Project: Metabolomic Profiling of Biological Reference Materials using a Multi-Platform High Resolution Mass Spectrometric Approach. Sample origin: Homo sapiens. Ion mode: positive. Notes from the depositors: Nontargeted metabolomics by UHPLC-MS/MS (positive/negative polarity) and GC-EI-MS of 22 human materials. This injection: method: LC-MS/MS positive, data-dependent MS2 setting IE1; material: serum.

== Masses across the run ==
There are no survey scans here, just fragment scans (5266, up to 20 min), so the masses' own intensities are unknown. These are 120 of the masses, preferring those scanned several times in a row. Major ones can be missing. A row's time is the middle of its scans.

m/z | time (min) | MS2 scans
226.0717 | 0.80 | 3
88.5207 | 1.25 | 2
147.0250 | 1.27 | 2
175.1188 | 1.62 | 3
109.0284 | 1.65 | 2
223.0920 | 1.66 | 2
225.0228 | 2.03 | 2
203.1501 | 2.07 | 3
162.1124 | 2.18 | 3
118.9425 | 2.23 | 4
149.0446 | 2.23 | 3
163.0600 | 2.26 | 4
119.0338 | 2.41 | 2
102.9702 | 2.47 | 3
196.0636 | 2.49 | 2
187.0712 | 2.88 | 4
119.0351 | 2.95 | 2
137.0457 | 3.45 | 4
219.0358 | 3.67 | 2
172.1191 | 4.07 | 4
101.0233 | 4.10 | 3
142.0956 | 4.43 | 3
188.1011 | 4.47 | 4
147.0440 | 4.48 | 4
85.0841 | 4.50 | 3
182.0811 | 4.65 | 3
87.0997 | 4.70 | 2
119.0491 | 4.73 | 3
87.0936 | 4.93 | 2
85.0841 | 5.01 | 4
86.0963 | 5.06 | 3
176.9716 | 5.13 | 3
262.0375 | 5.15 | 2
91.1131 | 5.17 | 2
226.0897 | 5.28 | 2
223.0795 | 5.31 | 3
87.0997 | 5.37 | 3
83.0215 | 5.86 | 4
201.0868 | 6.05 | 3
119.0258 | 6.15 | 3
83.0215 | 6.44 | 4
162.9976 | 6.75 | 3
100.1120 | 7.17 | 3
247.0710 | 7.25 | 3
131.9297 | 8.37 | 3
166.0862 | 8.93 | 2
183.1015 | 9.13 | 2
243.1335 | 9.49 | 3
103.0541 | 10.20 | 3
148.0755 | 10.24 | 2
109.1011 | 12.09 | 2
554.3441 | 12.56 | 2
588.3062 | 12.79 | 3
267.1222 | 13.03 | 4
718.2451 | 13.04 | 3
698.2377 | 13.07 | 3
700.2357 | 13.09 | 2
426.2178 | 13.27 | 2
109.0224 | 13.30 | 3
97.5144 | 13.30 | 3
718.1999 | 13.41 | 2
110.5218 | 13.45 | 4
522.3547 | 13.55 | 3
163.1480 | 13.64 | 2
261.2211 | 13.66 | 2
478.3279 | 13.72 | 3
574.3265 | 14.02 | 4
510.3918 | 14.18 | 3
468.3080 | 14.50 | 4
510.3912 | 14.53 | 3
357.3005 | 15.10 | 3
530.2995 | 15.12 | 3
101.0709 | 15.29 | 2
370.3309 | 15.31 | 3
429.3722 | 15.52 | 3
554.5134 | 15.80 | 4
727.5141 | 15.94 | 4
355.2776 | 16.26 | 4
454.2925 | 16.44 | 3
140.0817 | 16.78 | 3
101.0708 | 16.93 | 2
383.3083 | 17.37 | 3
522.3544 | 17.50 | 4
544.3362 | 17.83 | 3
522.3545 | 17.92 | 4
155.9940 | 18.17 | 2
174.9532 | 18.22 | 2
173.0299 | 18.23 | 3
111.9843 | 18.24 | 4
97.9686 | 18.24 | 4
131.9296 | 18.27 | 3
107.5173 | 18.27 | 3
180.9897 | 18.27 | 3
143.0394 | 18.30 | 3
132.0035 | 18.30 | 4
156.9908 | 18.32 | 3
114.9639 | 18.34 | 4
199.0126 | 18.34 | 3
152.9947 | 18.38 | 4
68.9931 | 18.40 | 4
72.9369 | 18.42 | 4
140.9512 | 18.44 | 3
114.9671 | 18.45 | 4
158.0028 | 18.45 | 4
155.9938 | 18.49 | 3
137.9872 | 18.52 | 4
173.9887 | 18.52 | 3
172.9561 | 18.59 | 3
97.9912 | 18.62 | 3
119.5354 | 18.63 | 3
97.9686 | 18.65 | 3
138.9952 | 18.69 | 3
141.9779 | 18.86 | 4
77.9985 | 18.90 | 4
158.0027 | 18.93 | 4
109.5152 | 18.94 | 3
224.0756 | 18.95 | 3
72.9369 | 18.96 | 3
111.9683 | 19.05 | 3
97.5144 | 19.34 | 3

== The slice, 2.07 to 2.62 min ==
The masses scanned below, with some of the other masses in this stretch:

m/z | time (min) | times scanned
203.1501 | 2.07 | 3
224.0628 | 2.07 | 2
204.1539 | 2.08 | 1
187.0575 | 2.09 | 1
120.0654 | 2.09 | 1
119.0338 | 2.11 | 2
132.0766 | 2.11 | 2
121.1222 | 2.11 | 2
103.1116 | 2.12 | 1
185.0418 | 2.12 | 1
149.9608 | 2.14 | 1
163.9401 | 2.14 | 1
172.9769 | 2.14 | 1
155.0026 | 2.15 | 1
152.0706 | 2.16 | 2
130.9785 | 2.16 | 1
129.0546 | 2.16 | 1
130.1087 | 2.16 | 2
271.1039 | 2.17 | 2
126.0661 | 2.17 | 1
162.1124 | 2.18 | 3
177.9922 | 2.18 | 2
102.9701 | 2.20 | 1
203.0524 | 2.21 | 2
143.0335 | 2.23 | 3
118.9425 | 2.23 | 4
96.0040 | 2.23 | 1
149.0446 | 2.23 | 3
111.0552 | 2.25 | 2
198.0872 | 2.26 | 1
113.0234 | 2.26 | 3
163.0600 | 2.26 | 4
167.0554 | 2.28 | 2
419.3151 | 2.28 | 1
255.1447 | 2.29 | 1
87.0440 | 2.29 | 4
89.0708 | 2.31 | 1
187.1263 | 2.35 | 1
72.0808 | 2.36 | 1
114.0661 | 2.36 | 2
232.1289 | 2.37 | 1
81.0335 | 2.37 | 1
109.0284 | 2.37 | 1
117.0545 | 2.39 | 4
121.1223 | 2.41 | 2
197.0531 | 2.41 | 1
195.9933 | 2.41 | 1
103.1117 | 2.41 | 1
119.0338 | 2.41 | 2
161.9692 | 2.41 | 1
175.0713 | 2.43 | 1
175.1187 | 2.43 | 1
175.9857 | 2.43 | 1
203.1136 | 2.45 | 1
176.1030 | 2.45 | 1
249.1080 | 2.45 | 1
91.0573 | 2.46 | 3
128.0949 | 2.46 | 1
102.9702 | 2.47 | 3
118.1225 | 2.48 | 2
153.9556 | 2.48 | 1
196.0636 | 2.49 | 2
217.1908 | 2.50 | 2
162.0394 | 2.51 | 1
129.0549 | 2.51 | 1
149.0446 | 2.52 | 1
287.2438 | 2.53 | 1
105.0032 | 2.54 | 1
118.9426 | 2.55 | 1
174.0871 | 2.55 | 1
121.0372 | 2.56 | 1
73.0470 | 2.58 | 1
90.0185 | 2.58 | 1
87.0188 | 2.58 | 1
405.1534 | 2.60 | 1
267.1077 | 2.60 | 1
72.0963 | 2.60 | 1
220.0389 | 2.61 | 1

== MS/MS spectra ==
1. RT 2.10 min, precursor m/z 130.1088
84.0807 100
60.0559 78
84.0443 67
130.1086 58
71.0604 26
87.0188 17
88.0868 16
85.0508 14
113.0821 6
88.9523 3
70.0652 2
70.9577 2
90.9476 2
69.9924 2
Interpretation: Ion C4H12N5+, likely [M+H]+ of C4H11N5; structure open.

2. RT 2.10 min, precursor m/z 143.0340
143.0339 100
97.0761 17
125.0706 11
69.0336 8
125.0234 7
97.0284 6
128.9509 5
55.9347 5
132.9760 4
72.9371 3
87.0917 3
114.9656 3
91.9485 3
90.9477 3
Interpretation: Ion C6H7O4+, likely [M+H]+ of C6H6O4; structure open.

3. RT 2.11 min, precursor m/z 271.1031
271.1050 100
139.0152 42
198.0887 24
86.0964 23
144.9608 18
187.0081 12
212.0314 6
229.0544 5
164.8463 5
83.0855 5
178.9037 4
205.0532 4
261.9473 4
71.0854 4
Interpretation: Small ions: 86.0964 C5H12N+, 71.0854 C5H11+. Possible markers: 86.0964 (leucine or isoleucine immonium).

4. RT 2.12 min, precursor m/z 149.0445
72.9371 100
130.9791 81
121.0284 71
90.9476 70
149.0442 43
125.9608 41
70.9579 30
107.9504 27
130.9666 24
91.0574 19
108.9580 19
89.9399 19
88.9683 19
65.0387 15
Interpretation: Best ion formula, uncertain: C5H9O5+. This ion alone may not settle the call.

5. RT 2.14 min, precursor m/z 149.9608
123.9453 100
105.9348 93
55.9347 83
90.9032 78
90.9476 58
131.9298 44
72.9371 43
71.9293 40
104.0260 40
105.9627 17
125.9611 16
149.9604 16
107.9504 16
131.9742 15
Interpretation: Likely inorganic or metal-containing ion.

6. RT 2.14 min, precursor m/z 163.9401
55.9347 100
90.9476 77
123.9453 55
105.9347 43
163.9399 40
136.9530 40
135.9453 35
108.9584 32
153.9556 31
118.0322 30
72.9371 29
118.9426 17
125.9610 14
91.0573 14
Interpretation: Likely inorganic or metal-containing ion.

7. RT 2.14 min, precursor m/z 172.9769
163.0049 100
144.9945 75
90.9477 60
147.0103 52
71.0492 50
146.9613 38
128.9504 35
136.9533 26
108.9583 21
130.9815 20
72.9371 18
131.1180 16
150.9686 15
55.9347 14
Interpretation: Likely inorganic or metal-containing ion.

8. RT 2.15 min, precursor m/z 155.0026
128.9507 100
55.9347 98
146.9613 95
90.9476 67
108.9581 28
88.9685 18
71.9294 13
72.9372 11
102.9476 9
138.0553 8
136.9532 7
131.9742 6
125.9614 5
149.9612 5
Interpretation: Likely inorganic or metal-containing ion.

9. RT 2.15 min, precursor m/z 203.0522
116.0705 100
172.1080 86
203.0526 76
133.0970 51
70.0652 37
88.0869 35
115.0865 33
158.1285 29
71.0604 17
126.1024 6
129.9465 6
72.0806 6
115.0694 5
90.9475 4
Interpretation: Small ions: 71.0604 C3H7N2+.

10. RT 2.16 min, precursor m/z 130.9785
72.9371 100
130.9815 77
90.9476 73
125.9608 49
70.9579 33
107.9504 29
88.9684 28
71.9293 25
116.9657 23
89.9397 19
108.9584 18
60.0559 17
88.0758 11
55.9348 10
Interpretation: Likely inorganic or metal-containing ion.

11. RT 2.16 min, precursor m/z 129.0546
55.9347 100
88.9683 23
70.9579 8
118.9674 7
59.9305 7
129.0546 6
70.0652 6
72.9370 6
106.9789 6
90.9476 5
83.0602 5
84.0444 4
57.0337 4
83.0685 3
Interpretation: Best ion formula, uncertain: C6H9O3+. Much of the strong signal is not assigned to this ion.

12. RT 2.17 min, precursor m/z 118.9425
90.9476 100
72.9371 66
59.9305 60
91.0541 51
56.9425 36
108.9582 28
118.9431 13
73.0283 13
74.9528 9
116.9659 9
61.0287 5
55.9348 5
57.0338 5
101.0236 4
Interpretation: Likely inorganic or metal-containing ion.

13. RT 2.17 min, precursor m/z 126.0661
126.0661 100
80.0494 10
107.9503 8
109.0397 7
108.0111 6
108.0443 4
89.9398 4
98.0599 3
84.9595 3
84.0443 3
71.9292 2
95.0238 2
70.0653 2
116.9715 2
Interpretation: Ion C5H8N3O+, likely [M+H]+ of C5H7N3O; structure open.

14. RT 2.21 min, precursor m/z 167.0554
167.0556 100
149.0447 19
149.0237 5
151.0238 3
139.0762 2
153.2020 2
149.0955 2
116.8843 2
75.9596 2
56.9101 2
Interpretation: Best ion formula, uncertain: C5H11O6+. This scan alone may not settle the call.
Ranked candidates for C5H10O6 [M+H]+: Xylonic acid, O=C(O)C(O)C(O)C(O)CO 0.10 | other 0.90
Annotated peaks: 167.0556 C5H11O6+ (precursor) | 151.0238 C4H7O6+ (loss of CH4) | 149.0447 C5H9O5+ (loss of H2O)

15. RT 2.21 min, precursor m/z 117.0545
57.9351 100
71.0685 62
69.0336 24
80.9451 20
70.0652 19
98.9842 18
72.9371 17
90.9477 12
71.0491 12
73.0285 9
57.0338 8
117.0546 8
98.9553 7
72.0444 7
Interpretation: Precursor loses CH2O2 to 71.0491. Small ions: 73.0285 C3H5O2+, 72.0444 C3H6NO+, 71.0491 C4H7O+, 69.0336 C4H5O+, 57.0338 C3H5O+.

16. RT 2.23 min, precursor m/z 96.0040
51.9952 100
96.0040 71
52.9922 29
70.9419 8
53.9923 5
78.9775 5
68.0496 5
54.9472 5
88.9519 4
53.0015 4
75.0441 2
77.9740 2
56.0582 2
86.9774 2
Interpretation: Best ion formula, uncertain: CH4ClN2O+. What was isolated is the M+1 isotope of that ion.

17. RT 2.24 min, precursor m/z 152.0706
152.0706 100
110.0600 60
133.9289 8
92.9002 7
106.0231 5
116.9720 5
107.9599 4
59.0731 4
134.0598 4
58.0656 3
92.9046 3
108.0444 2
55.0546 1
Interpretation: Likely Acetaminophen, CC(=O)Nc1ccc(O)cc1 (C8H9NO2, [M+H]+).
Ranked candidates for C8H9NO2 [M+H]+: Acetaminophen, CC(=O)Nc1ccc(O)cc1 0.70 | other 0.30
Annotated peaks: 152.0706 C8H10NO2+ (precursor) | 134.0598 C8H8NO+ (loss of H2O) | 110.0600 C6H8NO+ (loss of C2H2O)

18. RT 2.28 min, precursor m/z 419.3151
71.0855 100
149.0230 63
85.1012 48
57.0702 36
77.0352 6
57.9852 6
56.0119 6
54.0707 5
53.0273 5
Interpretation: Ion C26H43O4+, likely [M+H]+ of C26H42O4; structure open. Class: Benzene and substituted derivatives.
Annotated peaks: 149.0230 C8H5O3+ | 85.1012 C6H13+ | 71.0855 C5H11+ | 57.0702 C4H9+

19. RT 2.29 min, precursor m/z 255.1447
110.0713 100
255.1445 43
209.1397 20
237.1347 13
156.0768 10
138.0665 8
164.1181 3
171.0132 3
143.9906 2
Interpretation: C11H18N4O3, [M+H]+: histidyl-dl-valine or an isomer (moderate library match). c1ncc(CC(N)C(=O)NC(C(=O)O)C(C)C)[nH]1.
Annotated peaks: 255.1445 C11H19N4O3+ (precursor) | 237.1347 C11H17N4O2+ (loss of H2O) | 209.1397 C10H17N4O+ (loss of CH2O2) | 164.1181 C9H14N3+ (loss of C2H5NO3) | 156.0768 C6H10N3O2+ (loss of C5H9NO) | 138.0665 C6H8N3O+ | 110.0713 C5H8N3+

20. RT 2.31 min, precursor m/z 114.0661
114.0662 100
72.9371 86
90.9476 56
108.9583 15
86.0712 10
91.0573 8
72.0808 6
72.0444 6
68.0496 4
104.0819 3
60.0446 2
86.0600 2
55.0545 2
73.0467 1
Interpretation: Composition C4H8N3O+; not identified further. This scan alone may not settle the call. Much of the strong signal is not assigned to this ion.

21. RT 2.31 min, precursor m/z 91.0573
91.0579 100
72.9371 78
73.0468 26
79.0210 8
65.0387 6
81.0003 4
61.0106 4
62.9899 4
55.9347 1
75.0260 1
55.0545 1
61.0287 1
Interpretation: Precursor loses H2O to 73.0468.

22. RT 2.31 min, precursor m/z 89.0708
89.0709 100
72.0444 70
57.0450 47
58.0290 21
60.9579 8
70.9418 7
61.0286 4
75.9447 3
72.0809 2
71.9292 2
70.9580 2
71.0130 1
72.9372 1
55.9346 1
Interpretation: Ion C3H9N2O+, likely [M+H]+ of C3H8N2O; structure open.
Ranked candidates for C3H8N2O [M+H]+: methyl N'-methylcarbamimidate, CN=C(N)OC 0.17 | other 0.83
Annotated peaks: 89.0709 C3H9N2O+ (precursor) | 72.0444 C3H6NO+ (loss of NH3) | 58.0290 C2H4NO+ (loss of CH5N) | 57.0450 C2H5N2+ (loss of CH4O)

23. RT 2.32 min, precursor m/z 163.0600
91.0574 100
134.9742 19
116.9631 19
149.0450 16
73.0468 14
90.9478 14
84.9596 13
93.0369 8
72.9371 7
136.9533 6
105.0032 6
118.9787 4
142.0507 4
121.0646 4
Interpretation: Best ion formula, uncertain: C6H11O5+. This scan alone may not settle the call. Much of the strong signal is not assigned to this ion.

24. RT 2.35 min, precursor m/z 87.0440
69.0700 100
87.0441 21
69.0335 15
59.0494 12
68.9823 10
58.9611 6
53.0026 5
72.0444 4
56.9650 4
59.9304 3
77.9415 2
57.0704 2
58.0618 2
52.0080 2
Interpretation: Composition C4H7O2+; not identified further. This scan alone may not settle the call.

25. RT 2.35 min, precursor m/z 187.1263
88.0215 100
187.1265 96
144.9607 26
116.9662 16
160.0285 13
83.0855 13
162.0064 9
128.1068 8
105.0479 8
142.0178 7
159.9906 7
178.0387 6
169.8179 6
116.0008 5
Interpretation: Small ions: 83.0855 C6H11+.

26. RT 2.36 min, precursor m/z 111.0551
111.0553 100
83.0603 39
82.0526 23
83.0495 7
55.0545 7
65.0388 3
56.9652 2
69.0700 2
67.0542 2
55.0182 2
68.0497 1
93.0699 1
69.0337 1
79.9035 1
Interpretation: Likely Imidazole-4-acetaldehyde, O=CCc1c[nH]cn1 (C5H6N2O, [M+H]+).
Ranked candidates for C5H6N2O [M+H]+: Imidazole-4-acetaldehyde, O=CCc1c[nH]cn1 0.71 | 1,2-dihydropyrazine-2-carbaldehyde, O=CC1C=NC=CN1 0.04 | other 0.25
Annotated peaks: 111.0553 C5H7N2O+ (precursor) | 83.0603 C4H7N2+ (loss of CO) | 55.0545 C4H7+ (loss of CN2O) | 55.0182 C3H3O+ (loss of C2H4N2)

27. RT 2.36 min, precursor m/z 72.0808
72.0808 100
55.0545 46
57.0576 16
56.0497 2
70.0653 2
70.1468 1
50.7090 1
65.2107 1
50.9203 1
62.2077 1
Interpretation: Composition C4H10N+; not identified further. Possibly formed in the source.
Annotated peaks: 72.0808 C4H10N+ (precursor) | 56.0497 C3H6N+ (loss of CH4) | 55.0545 C4H7+ (loss of NH3)

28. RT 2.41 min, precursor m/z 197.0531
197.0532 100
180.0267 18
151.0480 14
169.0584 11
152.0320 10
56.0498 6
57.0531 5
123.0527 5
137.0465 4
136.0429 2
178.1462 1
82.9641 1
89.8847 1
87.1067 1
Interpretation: Ion C6H10N2NaO4+, likely [M+Na]+ of C6H10N2O4; structure open.
Ranked candidates for C6H10N2O4 [M+Na]+: 5-amino-2-formamido-5-oxopentanoic acid, NC(=O)CCC(NC=O)C(=O)O (in silico) 0.20 | 4,4-diformamidobutanoic acid, O=CNC(CCC(=O)O)NC=O 0.04 | other 0.76
Annotated peaks: 197.0532 C6H10N2NaO4+ (precursor) | 180.0267 C6H7NNaO4+ (loss of NH3) | 169.0584 C5H10N2NaO3+ (loss of CO) | 152.0320 C5H7NNaO3+ (loss of CH3NO) | 151.0480 C5H8N2NaO2+ (loss of CH2O2) | 123.0527 C4H8N2NaO+ (loss of C2H2O3) | 56.0498 C3H6N+

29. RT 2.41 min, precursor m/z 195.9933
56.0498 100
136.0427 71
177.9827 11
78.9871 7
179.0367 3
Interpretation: Likely inorganic or metal-containing ion. This scan alone may not settle the call.

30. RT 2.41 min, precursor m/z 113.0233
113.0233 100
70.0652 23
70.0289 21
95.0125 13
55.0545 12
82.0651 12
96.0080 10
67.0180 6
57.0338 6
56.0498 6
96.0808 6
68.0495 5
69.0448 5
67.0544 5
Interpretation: Precursor loses H2O to 95.0125, CH2O2 to 67.0180. Small ions: 95.0125 C5H3O2+, 67.0180 C4H3O+, 57.0338 C3H5O+.

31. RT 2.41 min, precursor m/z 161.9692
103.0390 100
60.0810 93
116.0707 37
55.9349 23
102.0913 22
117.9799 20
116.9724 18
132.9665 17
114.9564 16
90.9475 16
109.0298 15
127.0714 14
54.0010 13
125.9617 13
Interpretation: Precursor loses CO2 to 117.9799.

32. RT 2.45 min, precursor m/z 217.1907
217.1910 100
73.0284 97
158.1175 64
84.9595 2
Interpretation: Composition C11H25N2O2+; not identified further.
Ranked candidates for C11H25N2O2 [M]+: CCC(C)C(N)C(=O)OCC[N+](C)(C)C (in silico) 0.07 | CC(C)CC(N)C(=O)OCC[N+](C)(C)C (in silico) 0.06 | other 0.87
Annotated peaks: 217.1910 C11H25N2O2+ (precursor) | 158.1175 C8H16NO2+ (loss of C3H9N) | 73.0284 C3H5O2+

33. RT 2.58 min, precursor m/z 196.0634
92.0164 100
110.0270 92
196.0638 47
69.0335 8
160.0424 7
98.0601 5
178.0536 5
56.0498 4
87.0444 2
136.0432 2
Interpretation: Ion C6H14NO4S+, likely [M+H]+ of C6H13NO4S; structure open.
Ranked candidates for C6H13NO4S [M+H]+: CC(CC(=O)O)S(=O)(=O)CCN (in silico) 0.14 | other 0.86
Annotated peaks: 196.0638 C6H14NO4S+ (precursor) | 178.0536 C6H12NO3S+ (loss of H2O) | 160.0424 C6H10NO2S+ (loss of 2 H2O) | 110.0270 C2H8NO2S+ (loss of C4H6O2) | 98.0601 C5H8NO+ | 92.0164 C2H6NOS+ | 69.0335 C4H5O+ | 56.0498 C3H6N+

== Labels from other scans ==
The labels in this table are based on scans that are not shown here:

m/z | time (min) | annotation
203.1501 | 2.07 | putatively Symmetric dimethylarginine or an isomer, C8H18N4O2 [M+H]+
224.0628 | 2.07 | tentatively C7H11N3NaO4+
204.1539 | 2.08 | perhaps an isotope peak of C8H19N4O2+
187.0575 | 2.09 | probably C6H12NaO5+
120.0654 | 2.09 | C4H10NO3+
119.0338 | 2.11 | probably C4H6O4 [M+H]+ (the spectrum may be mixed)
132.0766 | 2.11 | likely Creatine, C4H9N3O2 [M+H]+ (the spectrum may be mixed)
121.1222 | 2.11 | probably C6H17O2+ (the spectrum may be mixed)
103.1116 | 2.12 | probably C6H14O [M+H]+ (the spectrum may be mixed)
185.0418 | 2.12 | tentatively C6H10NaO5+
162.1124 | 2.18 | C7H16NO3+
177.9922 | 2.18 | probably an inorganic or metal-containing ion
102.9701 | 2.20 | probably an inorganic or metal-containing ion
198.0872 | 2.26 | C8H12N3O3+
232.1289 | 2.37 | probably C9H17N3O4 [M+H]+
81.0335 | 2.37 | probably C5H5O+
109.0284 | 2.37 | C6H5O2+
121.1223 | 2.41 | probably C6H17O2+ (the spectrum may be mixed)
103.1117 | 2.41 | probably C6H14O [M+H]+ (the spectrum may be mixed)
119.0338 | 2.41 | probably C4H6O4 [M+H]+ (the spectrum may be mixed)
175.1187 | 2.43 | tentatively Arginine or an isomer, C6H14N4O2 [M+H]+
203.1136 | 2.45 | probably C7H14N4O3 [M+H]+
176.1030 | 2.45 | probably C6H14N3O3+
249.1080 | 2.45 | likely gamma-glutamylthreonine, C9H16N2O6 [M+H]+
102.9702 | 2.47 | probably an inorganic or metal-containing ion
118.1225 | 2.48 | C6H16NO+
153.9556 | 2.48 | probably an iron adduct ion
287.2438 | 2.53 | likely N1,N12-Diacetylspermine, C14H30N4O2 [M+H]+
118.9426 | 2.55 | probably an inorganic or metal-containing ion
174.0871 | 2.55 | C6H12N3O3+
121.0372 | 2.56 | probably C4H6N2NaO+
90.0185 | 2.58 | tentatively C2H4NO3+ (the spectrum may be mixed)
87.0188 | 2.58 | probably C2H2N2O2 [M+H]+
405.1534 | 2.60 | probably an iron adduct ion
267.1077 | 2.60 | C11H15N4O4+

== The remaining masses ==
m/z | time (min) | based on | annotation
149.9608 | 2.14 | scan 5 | probably an inorganic or metal-containing ion
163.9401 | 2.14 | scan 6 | probably an inorganic or metal-containing ion
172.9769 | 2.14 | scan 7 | probably an inorganic or metal-containing ion
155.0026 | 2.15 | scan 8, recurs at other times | probably an inorganic or metal-containing ion (perhaps background, or a peak's tail)
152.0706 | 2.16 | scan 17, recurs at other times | likely Acetaminophen, C8H9NO2 [M+H]+ (perhaps background, or a peak's tail)
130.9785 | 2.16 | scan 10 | probably an inorganic or metal-containing ion
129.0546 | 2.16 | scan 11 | tentatively C6H9O3+ (the spectrum may be mixed)
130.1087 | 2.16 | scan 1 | probably C4H11N5 [M+H]+
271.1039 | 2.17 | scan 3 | unknown
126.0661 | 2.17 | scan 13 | probably C5H7N3O [M+H]+
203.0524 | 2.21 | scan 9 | unknown
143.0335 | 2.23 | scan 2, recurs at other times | probably C6H6O4 [M+H]+ (perhaps background, or a peak's tail)
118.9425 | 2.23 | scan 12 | probably an inorganic or metal-containing ion
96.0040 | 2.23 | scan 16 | perhaps an isotope peak of CH4ClN2O+
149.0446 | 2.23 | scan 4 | tentatively C5H9O5+
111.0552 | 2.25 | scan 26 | likely Imidazole-4-acetaldehyde, C5H6N2O [M+H]+
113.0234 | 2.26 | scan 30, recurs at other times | unknown (perhaps background, or a peak's tail)
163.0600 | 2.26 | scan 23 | tentatively C6H11O5+ (the spectrum may be mixed)
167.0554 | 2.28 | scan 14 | tentatively C5H11O6+
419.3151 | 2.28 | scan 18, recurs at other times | probably C26H42O4 [M+H]+ (perhaps background, or a peak's tail)
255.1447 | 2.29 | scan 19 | tentatively histidyl-dl-valine or an isomer, C11H18N4O3 [M+H]+
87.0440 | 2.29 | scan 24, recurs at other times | probably C4H7O2+ (perhaps background, or a peak's tail)
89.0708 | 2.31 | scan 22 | probably C3H8N2O [M+H]+
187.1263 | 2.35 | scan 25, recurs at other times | unknown (perhaps background, or a peak's tail)
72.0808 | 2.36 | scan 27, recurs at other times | C4H10N+ (perhaps background, or a peak's tail)
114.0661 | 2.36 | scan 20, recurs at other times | probably C4H8N3O+ (the spectrum may be mixed) (perhaps background, or a peak's tail)
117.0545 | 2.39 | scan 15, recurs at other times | unknown (perhaps background, or a peak's tail)
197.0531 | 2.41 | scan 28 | probably C6H10N2O4 [M+Na]+
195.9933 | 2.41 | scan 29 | probably an inorganic or metal-containing ion
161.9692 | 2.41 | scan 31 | unknown
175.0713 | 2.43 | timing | probably [M+H]+ of the molecule that gives 197.0531 (C6H10N2O4)
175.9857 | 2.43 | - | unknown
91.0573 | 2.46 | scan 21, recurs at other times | unknown (perhaps background, or a peak's tail)
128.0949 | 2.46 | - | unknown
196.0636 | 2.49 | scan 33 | probably C6H13NO4S [M+H]+
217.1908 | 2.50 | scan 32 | C11H25N2O2+
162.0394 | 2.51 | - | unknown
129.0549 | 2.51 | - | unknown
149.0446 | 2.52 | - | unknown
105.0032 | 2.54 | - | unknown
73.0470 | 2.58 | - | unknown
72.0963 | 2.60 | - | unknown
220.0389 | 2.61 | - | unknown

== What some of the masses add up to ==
- At 2.41 min, 2 masses probably come from one molecule, C6H10N2O4: 197.0531 [M+Na]+ and 175.0713 [M+H]+.